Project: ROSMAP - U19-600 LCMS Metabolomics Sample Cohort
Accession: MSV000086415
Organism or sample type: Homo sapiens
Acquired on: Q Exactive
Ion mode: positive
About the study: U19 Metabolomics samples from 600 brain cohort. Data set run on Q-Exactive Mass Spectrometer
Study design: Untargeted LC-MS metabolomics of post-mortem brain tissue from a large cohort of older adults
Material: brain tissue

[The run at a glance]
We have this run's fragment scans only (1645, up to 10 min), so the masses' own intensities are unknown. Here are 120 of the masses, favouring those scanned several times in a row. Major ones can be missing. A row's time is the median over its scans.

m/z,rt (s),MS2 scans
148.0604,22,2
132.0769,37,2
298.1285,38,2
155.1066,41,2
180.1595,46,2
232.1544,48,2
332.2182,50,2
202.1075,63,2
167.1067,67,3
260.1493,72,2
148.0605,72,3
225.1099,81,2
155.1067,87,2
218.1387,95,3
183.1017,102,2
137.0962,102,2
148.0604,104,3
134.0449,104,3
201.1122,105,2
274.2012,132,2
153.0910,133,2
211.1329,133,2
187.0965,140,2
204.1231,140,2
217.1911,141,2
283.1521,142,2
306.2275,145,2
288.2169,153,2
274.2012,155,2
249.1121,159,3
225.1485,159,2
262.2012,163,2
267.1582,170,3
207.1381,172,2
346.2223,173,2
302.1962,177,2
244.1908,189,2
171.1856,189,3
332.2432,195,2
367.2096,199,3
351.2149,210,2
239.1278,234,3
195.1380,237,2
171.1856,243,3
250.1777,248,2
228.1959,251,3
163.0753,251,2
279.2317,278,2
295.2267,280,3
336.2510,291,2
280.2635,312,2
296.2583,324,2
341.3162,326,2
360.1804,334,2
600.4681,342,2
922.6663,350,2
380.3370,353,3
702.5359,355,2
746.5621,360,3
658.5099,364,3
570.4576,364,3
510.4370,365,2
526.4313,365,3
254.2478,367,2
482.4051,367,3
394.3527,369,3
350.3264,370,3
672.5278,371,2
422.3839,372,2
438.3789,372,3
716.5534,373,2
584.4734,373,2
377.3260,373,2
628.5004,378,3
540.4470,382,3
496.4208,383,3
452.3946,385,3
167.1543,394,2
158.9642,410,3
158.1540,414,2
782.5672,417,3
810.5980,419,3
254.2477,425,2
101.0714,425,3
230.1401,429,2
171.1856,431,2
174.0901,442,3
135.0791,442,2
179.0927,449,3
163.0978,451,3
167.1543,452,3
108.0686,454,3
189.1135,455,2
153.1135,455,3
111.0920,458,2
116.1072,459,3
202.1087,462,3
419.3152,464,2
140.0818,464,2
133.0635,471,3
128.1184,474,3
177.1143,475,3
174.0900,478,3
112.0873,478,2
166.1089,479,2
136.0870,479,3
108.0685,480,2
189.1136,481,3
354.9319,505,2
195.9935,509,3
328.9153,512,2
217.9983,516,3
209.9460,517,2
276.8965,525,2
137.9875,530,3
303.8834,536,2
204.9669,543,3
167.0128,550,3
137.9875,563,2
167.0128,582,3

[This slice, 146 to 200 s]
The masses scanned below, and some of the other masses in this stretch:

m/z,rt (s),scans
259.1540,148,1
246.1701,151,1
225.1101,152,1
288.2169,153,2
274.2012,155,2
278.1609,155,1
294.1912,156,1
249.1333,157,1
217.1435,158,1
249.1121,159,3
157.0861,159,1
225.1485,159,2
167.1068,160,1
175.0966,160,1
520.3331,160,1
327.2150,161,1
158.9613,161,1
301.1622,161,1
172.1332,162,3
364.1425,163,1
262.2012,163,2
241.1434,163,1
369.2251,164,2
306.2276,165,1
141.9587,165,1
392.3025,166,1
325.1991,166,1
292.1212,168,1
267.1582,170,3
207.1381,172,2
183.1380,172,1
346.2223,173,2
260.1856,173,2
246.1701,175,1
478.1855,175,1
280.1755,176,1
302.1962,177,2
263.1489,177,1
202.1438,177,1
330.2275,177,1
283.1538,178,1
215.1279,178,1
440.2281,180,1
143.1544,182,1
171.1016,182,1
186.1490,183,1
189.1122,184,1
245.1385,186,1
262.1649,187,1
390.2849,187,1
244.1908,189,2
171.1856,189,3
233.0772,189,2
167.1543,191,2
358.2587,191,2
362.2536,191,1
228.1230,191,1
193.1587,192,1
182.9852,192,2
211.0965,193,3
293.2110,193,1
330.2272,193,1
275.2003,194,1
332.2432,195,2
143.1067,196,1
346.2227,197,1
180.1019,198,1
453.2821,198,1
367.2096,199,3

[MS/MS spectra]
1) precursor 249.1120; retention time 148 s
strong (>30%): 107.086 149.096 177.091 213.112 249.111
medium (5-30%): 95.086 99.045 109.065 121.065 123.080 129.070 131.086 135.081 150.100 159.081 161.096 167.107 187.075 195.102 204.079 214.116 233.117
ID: Fragments with one fitting formula: 161.096 C11H13O+, 159.081 C11H11O+, 149.096 C10H13O+, 135.081 C9H11O+, 131.086 C10H11+, 129.070 C10H9+, 123.080 C8H11O+, 121.065 C8H9O+, 109.065 C7H9O+, 107.086 C8H11+, 99.045 C5H7O2+, 95.086 C7H11+.

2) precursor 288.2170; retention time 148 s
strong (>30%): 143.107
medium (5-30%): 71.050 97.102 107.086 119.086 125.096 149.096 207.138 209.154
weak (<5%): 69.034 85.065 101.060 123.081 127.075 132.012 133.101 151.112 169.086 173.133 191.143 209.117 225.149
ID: Ion C15H30NO4+, likely [M+NH4]+ of C15H26O4; structure open.
Annotated peaks: 71.050 C4H7O+ | 97.102 C7H13+ loss of C8H17NO4 | 107.086 C8H11+ | 119.086 C9H11+ | 125.096 C8H13O+ loss of C7H17NO3 | 143.107 C8H15O2+ loss of C7H15NO2 | 149.096 C10H13O+ | 207.138 C13H19O2+ | 209.154 C13H21O2+

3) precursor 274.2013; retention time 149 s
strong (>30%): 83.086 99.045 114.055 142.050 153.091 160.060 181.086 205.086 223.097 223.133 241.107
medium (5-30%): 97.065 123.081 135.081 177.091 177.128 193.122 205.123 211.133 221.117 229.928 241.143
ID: Ion C14H28NO4+, likely [M+H]+ of C14H27NO4; structure open. A better scan would help confirm this.
Annotated peaks: 83.086 C6H11+ loss of C8H17NO4 | 97.065 C6H9O+ loss of C8H19NO3 | 99.045 C5H7O2+ loss of C9H21NO2 | 114.055 C5H8NO2+ loss of C9H20O2 | 123.081 C8H11O+ | 135.081 C9H11O+ | 142.050 C6H8NO3+ | 160.060 C6H10NO4+ loss of C8H18 | 177.128 C12H17O+ | 193.122 C12H17O2+ | 211.133 C12H19O3+

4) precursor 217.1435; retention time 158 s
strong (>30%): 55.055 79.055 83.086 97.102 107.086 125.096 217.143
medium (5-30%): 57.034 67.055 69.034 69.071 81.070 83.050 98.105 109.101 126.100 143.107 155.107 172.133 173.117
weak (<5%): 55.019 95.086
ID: A weak lead: MG 8:0;O, C11H22O5, [M+H-H2O]+.
Annotated peaks: 55.055 C4H7+ loss of C7H14O4 | 57.034 C3H5O+ loss of C8H16O3 | 67.055 C5H7+ loss of C6H14O4 | 69.034 C4H5O+ loss of C7H16O3 | 69.071 C5H9+ loss of C6H12O4 | 79.055 C6H7+ | 81.070 C6H9+ loss of C5H12O4 | 83.050 C5H7O+ loss of C6H14O3 | 83.086 C6H11+ loss of C5H10O4 | 97.102 C7H13+ loss of C4H8O4 | 107.086 C8H11+ | 109.101 C8H13+ loss of C3H8O4 | 125.096 C8H13O+ loss of C3H8O3 | 143.107 C8H15O2+ loss of C3H6O2 | 155.107 C9H15O2+ loss of C2H6O2 | 173.117 C9H17O3+ loss of C2H4O | 217.143 precursor

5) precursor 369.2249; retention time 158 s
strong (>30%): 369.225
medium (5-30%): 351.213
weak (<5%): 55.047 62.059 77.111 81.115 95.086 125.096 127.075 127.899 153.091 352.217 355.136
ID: Ion formula probably C18H34NaO6+.

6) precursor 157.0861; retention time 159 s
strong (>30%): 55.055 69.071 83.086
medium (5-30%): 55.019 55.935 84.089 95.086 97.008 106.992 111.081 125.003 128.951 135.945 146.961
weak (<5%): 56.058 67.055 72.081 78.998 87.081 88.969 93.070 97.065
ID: Composition C8H13O3+; not identified further. May be an in-source fragment.
Annotated peaks: 55.019 C3H3O+ loss of C5H10O2 | 55.055 C4H7+ loss of C4H6O3 | 67.055 C5H7+ loss of C3H6O3 | 69.071 C5H9+ loss of C3H4O3 | 83.086 C6H11+ loss of C2H2O3 | 87.081 C5H11O+ loss of C3H2O2 | 93.070 C7H9+ loss of CH2O2 + H2O | 95.086 C7H11+ loss of CH2O3 | 97.065 C6H9O+ loss of C2H4O2 | 111.081 C7H11O+ loss of CH2O2

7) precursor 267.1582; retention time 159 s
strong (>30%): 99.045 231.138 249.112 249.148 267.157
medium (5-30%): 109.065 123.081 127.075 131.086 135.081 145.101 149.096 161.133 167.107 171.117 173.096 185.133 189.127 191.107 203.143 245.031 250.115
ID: Mass differences fit H2O to 249.148, 2 H2O to 231.138, CH2O2 + H2O to 203.143. Fragments with one fitting formula: 161.133 C12H17+, 149.096 C10H13O+, 145.101 C11H13+, 135.081 C9H11O+, 131.086 C10H11+, 127.075 C7H11O2+, 123.081 C8H11O+, 109.065 C7H9O+, 99.045 C5H7O2+.

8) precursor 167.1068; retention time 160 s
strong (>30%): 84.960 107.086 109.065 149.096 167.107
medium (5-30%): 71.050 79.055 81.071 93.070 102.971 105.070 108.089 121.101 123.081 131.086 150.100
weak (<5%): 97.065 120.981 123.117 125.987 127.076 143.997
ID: Composition C10H15O2+; not identified further.
Annotated peaks: 71.050 C4H7O+ loss of C6H8O | 79.055 C6H7+ loss of C4H8O2 | 81.071 C6H9+ loss of C4H6O2 | 93.070 C7H9+ loss of C3H6O2 | 97.065 C6H9O+ loss of C4H6O | 105.070 C8H9+ loss of C2H6O2 | 107.086 C8H11+ loss of C2H4O2 | 109.065 C7H9O+ loss of C3H6O | 121.101 C9H13+ loss of CH2O2 | 123.081 C8H11O+ loss of C2H4O | 123.117 C9H15+ loss of CO2 | 127.076 C7H11O2+ loss of C3H4 | 131.086 C10H11+ loss of 2 H2O | 149.096 C10H13O+ loss of H2O | 167.107 precursor

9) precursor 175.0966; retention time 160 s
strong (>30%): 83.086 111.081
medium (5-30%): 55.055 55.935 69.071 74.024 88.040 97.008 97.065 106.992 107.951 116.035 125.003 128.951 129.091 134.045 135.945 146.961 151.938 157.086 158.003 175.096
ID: Ion C8H15O4+, likely [M+H]+ of C8H14O4; structure open.
Annotated peaks: 55.055 C4H7+ loss of C4H8O4 | 69.071 C5H9+ loss of C3H6O4 | 83.086 C6H11+ loss of C2H4O4 | 97.065 C6H9O+ loss of C2H6O3 | 111.081 C7H11O+ loss of CH2O2 + H2O | 129.091 C7H13O2+ loss of CH2O2 | 157.086 C8H13O3+ loss of H2O | 175.096 precursor

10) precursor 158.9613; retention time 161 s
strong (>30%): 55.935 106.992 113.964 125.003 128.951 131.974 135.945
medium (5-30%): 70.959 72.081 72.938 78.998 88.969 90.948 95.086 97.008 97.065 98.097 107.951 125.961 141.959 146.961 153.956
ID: Likely salt cluster ion.

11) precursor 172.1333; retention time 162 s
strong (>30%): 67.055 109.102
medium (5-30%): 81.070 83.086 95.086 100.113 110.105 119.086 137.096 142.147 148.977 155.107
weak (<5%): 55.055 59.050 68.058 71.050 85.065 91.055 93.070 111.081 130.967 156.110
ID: Ion C9H18NO2+, likely [M+NH4]+ of C9H14O2; structure open.
Annotated peaks: 67.055 C5H7+ loss of C4H11NO2 | 81.070 C6H9+ loss of C3H9NO2 | 83.086 C6H11+ loss of C3H7NO2 | 95.086 C7H11+ loss of C2H7NO2 | 109.102 C8H13+ loss of CH5NO2 | 111.081 C7H11O+ loss of C2H7NO | 119.086 C9H11+ loss of 2 H2O + NH3 | 137.096 C9H13O+ loss of H2O + NH3 | 155.107 C9H15O2+ loss of NH3

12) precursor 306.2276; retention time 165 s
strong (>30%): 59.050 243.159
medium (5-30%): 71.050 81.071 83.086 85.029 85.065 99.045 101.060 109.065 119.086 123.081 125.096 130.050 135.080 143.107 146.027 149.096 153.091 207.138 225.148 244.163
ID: Ion formula probably C15H32NO5+.
Annotated peaks: 59.050 C3H7O+ | 71.050 C4H7O+ | 81.071 C6H9+ | 83.086 C6H11+ | 85.029 C4H5O2+ | 85.065 C5H9O+ | 99.045 C5H7O2+ | 101.060 C5H9O2+ | 109.065 C7H9O+ | 119.086 C9H11+ | 123.081 C8H11O+ | 125.096 C8H13O+ | 135.080 C9H11O+ | 143.107 C8H15O2+ loss of C7H17NO3 | 149.096 C10H13O+ | 153.091 C9H13O2+ | 207.138 C13H19O2+ | 243.159 C13H23O4+

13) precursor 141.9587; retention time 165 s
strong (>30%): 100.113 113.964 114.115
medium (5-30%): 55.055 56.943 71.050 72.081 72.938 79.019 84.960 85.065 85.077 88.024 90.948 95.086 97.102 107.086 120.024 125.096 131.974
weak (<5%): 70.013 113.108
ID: Probably not a sample metabolite as such: iron adduct ion, FeC3H4NO2+. A better scan would help confirm this.

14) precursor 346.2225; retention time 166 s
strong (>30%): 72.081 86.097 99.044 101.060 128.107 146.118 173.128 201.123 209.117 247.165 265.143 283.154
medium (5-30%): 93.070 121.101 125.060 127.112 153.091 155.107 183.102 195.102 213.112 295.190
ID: Composition C17H32NO6+; not identified further. A better scan would help confirm this.
Annotated peaks: 93.070 C7H9+ | 99.044 C5H7O2+ | 101.060 C5H9O2+ | 121.101 C9H13+ | 125.060 C7H9O2+ | 127.112 C8H15O+ | 153.091 C9H13O2+ loss of C8H19NO4 | 155.107 C9H15O2+ loss of C8H17NO4 | 183.102 C10H15O3+ loss of C7H17NO3 | 213.112 C11H17O4+ loss of C6H15NO2 | 283.154 C15H23O5+

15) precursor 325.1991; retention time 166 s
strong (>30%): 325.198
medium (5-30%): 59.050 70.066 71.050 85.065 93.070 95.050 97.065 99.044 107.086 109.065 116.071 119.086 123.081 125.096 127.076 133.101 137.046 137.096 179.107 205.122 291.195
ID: Fragments with one fitting formula: 137.096 C9H13O+, 137.046 C5H5N4O+, 133.101 C10H13+, 127.076 C7H11O2+, 125.096 C8H13O+, 123.081 C8H11O+, 119.086 C9H11+, 116.071 C5H10NO2+, 109.065 C7H9O+, 107.086 C8H11+, 99.044 C5H7O2+, 97.065 C6H9O+, 95.050 C6H7O+, 93.070 C7H9+, 85.065 C5H9O+, 71.050 C4H7O+.

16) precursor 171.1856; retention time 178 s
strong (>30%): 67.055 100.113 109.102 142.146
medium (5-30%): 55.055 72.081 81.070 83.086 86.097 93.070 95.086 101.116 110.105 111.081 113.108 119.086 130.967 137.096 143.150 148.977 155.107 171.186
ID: Ion C10H23N2+, likely [M+H]+ of C10H22N2; structure open.
Annotated peaks: 55.055 C4H7+ loss of C6H16N2 | 67.055 C5H7+ | 72.081 C4H10N+ loss of C6H13N | 81.070 C6H9+ | 83.086 C6H11+ loss of C4H12N2 | 86.097 C5H12N+ loss of C5H11N | 93.070 C7H9+ | 100.113 C6H14N+ loss of C4H9N | 113.108 C6H13N2+ loss of C4H10 | 171.186 precursor

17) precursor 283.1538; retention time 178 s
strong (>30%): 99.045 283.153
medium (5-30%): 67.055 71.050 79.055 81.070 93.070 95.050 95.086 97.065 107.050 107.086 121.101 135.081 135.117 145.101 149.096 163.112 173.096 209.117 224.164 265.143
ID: Tentative formulas, best first: C15H23O5+, score 0.89. Top candidate: [M+H]+ of C15H22O5. Assuming C15H23O5+: assigned ions: 209.117 C12H17O3+, 173.096 C12H13O+, 163.112 C11H15O+, 149.096 C10H13O+, 145.101 C11H13+, 135.117 C10H15+, 135.081 C9H11O+, 121.101 C9H13+, 107.086 C8H11+, 107.050 C7H7O+, 99.045 C5H7O2+, 97.065 C6H9O+, 95.086 C7H11+, 95.050 C6H7O+, 93.070 C7H9+, 81.070 C6H9+, 79.055 C6H7+, 71.050 C4H7O+, 67.055 C5H7+. Mass differences fit H2O to 265.143, C6H10O5 to 121.101.

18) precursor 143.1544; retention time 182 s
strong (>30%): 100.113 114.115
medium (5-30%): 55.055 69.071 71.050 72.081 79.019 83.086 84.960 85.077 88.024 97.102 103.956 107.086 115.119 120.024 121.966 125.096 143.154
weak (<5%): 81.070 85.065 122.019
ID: Ion C8H19N2+, likely [M+H]+ of C8H18N2; structure open.
Annotated peaks: 55.055 C4H7+ loss of C4H12N2 | 69.071 C5H9+ loss of C3H10N2 | 72.081 C4H10N+ loss of C4H9N | 83.086 C6H11+ loss of C2H8N2 | 85.077 C4H9N2+ loss of C4H10 | 97.102 C7H13+ loss of CH6N2 | 100.113 C6H14N+ loss of C2H5N | 143.154 precursor

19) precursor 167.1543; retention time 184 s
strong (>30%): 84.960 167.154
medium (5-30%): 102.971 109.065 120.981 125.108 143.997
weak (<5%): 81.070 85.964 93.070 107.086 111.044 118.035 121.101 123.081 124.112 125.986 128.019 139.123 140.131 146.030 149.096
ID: Ion formula probably C10H19N2+. This spectrum alone may not be enough to confirm it. Some main peaks are unassigned, so the spectrum may be mixed.

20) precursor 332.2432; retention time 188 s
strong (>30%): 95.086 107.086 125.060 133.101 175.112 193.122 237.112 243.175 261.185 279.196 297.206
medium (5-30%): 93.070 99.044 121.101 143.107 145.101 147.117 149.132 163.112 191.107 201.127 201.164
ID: Ion C17H34NO5+, likely [M+NH4]+ of C17H30O5; structure open.
Annotated peaks: 93.070 C7H9+ | 95.086 C7H11+ | 99.044 C5H7O2+ | 107.086 C8H11+ | 121.101 C9H13+ | 125.060 C7H9O2+ | 133.101 C10H13+ | 143.107 C8H15O2+ loss of C9H19NO3 | 145.101 C11H13+ | 147.117 C11H15+ | 149.132 C11H17+ | 163.112 C11H15O+ | 175.112 C12H15O+ | 201.127 C14H17O+ | 201.164 C15H21+ | 243.175 C17H23O+ | 261.185 C17H25O2+ | 279.196 C17H27O3+ loss of 2 H2O + NH3

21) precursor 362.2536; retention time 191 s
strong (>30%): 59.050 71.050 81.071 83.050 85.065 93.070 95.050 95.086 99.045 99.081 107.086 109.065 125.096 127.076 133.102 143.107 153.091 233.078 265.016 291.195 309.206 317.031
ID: Composition C18H36NO6+; not identified further.
Annotated peaks: 59.050 C3H7O+ | 71.050 C4H7O+ | 81.071 C6H9+ | 83.050 C5H7O+ | 85.065 C5H9O+ | 93.070 C7H9+ | 95.050 C6H7O+ | 95.086 C7H11+ | 99.045 C5H7O2+ | 99.081 C6H11O+ | 107.086 C8H11+ | 109.065 C7H9O+ | 125.096 C8H13O+ | 127.076 C7H11O2+ | 133.102 C10H13+ | 143.107 C8H15O2+ | 153.091 C9H13O2+ | 309.206 C18H29O4+ loss of 2 H2O + NH3

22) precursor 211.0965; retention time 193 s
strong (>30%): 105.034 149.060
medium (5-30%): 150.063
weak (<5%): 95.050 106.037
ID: Likely 2-(2-Hydroxyethoxy)ethyl benzoate, O=C(OCCOCCO)c1ccccc1 (C11H14O4, [M+H]+).
Annotated peaks: 105.034 C7H5O+ benzoyl | 149.060 C9H9O2+ loss of C2H6O2
Structure candidates for C11H14O4 [M+H]+, most likely first: 76% 2-(2-Hydroxyethoxy)ethyl benzoate, O=C(OCCOCCO)c1ccccc1 | 24% not listed

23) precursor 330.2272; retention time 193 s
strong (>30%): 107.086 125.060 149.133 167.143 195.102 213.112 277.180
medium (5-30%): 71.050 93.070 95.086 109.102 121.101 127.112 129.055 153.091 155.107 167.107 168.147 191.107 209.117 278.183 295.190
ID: Ion C17H32NO5+, likely [M+NH4]+ of C17H28O5; structure open.
Annotated peaks: 71.050 C4H7O+ | 93.070 C7H9+ | 95.086 C7H11+ | 107.086 C8H11+ | 109.102 C8H13+ | 121.101 C9H13+ | 125.060 C7H9O2+ | 127.112 C8H15O+ | 129.055 C6H9O3+ | 149.133 C11H17+ loss of C6H15NO5 | 153.091 C9H13O2+ loss of C8H19NO3 | 155.107 C9H15O2+ loss of C8H17NO3 | 167.107 C10H15O2+ loss of C7H17NO3 | 167.143 C11H19O+ loss of C6H13NO4 | 213.112 C11H17O4+ loss of C6H15NO | 277.180 C17H25O3+ loss of 2 H2O + NH3

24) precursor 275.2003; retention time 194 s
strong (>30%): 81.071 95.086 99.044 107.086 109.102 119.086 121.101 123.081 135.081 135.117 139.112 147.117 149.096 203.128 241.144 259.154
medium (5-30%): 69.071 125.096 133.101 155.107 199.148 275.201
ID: Composition C18H27O2+; not identified further. Class: Prenol lipids.
Annotated peaks: 69.071 C5H9+ | 81.071 C6H9+ loss of C12H18O2 | 95.086 C7H11+ loss of C11H16O2 | 99.044 C5H7O2+ loss of C13H20 | 107.086 C8H11+ loss of C10H16O2 | 109.102 C8H13+ loss of C10H14O2 | 119.086 C9H11+ loss of C9H16O2 | 121.101 C9H13+ loss of C9H14O2 | 123.081 C8H11O+ loss of C10H16O | 125.096 C8H13O+ loss of C10H14O | 133.101 C10H13+ loss of C8H14O2 | 135.081 C9H11O+ loss of C9H16O | 135.117 C10H15+ loss of C8H12O2 | 139.112 C9H15O+ loss of C9H12O | 147.117 C11H15+ loss of C7H12O2 | 149.096 C10H13O+ loss of C8H14O | 155.107 C9H15O2+ loss of C9H12 | 199.148 C15H19+ loss of C3H8O2 | 275.201 precursor

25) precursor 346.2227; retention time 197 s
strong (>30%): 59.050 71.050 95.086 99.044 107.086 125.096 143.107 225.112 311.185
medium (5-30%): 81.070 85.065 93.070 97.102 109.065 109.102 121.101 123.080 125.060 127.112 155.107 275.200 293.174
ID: Ion C17H32NO6+, likely [M+NH4]+ of C17H28O6; structure open.
Annotated peaks: 59.050 C3H7O+ | 71.050 C4H7O+ | 81.070 C6H9+ | 85.065 C5H9O+ | 93.070 C7H9+ | 95.086 C7H11+ | 97.102 C7H13+ | 99.044 C5H7O2+ | 107.086 C8H11+ | 109.065 C7H9O+ | 109.102 C8H13+ | 121.101 C9H13+ | 123.080 C8H11O+ | 125.060 C7H9O2+ | 125.096 C8H13O+ | 127.112 C8H15O+ | 143.107 C8H15O2+ | 155.107 C9H15O2+ loss of C8H17NO4

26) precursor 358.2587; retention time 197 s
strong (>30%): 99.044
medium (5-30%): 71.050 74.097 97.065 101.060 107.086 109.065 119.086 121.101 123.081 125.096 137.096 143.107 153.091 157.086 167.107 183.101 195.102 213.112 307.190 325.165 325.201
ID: Ion C19H36NO5+, likely [M+NH4]+ of C19H32O5; structure open.
Annotated peaks: 71.050 C4H7O+ | 97.065 C6H9O+ | 99.044 C5H7O2+ | 101.060 C5H9O2+ | 107.086 C8H11+ | 109.065 C7H9O+ | 119.086 C9H11+ | 121.101 C9H13+ | 123.081 C8H11O+ | 125.096 C8H13O+ | 137.096 C9H13O+ | 143.107 C8H15O2+ | 153.091 C9H13O2+ | 157.086 C8H13O3+ | 167.107 C10H15O2+ loss of C9H21NO3 | 183.101 C10H15O3+ loss of C9H21NO2 | 195.102 C11H15O3+ | 213.112 C11H17O4+ loss of C8H19NO

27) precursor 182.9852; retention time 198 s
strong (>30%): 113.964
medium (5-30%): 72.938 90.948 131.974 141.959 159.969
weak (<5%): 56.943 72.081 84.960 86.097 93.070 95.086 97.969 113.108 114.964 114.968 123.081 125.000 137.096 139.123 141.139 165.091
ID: Likely inorganic or metal-containing ion.

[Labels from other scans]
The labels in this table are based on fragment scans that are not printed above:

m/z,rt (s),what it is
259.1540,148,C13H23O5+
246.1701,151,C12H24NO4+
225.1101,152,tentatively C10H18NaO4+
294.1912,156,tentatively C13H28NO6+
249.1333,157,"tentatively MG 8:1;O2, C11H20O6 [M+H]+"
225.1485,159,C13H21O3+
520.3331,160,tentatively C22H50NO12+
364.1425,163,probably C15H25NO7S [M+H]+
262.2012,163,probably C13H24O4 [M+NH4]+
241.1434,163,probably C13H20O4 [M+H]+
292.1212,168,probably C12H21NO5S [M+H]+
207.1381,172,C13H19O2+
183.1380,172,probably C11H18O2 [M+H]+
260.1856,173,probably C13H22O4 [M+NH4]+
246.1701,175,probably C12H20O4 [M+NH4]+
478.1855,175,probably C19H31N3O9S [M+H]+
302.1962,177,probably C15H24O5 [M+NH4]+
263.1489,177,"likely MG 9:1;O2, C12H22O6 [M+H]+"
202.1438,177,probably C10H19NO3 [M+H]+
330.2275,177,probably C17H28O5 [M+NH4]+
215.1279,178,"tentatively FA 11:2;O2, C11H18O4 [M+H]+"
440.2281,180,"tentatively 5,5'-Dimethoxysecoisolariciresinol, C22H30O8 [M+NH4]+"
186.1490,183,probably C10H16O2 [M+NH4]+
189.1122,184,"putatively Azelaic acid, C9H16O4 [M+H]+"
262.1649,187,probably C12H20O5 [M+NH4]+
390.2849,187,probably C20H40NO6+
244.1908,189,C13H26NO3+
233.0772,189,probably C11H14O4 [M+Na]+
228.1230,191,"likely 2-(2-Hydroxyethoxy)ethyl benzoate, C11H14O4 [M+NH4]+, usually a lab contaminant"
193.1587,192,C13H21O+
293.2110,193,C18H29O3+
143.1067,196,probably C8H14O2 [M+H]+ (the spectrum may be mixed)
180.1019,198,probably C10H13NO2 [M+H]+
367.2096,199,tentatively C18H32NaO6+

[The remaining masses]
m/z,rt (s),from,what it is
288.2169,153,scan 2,probably C15H26O4 [M+NH4]+
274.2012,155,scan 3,probably C14H27NO4 [M+H]+
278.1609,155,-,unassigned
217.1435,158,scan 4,"tentatively MG 8:0;O, C11H22O5 [M+H-H2O]+"
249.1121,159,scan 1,unassigned
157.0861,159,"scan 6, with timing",probably [M+H-H2O]+ of the molecule that gives 175.0966 (C8H14O4)
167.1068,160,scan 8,C10H15O2+
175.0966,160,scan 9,probably C8H14O4 [M+H]+
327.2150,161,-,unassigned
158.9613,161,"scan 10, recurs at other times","probably a salt cluster ion (perhaps background, or a peak's tail)"
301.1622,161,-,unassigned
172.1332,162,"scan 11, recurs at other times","probably C9H14O2 [M+NH4]+ (perhaps background, or a peak's tail)"
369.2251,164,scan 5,tentatively C18H34NaO6+
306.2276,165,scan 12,tentatively C15H32NO5+
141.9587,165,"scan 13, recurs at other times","probably an iron adduct ion (perhaps background, or a peak's tail)"
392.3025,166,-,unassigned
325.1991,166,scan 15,unassigned
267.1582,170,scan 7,unassigned
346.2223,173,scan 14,probably C17H32NO6+
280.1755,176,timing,probably [M+NH4]+ of the molecule that gives 263.1489 (likely MG 9:1;O2)
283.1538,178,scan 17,unassigned
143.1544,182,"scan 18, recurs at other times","probably C8H18N2 [M+H]+ (perhaps background, or a peak's tail)"
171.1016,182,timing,probably [M+H-H2O]+ of the molecule that gives 189.1122 (putatively Azelaic acid)
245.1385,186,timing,probably [M+H]+ of the molecule that gives 262.1649 (C12H20O5)
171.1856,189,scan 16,probably C10H22N2 [M+H]+
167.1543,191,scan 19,tentatively C10H19N2+ (the spectrum may be mixed)
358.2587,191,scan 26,probably C19H32O5 [M+NH4]+
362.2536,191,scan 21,C18H36NO6+
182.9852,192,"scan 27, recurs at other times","probably an inorganic or metal-containing ion (perhaps background, or a peak's tail)"
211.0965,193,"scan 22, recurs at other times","likely 2-(2-Hydroxyethoxy)ethyl benzoate, C11H14O4 [M+H]+, usually a lab contaminant (perhaps background, or a peak's tail)"
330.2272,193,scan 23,probably C17H28O5 [M+NH4]+
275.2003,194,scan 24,C18H27O2+
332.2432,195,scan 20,probably C17H30O5 [M+NH4]+
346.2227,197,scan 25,probably C17H28O6 [M+NH4]+
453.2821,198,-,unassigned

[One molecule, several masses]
- At 160 s, 2 masses probably come from one molecule, C8H14O4: 175.0966 [M+H]+ and 157.0861 [M+H-H2O]+.
- At 177 s, 2 masses probably come from one molecule, likely MG 9:1;O2 (C12H22O6): 263.1489 [M+H]+ and 280.1755 [M+NH4]+.
- At 184 s, 2 masses probably come from one molecule, putatively Azelaic acid (C9H16O4): 189.1122 [M+H]+ and 171.1016 [M+H-H2O]+.
- At 187 s, 2 masses probably come from one molecule, C12H20O5: 262.1649 [M+NH4]+ and 245.1385 [M+H]+.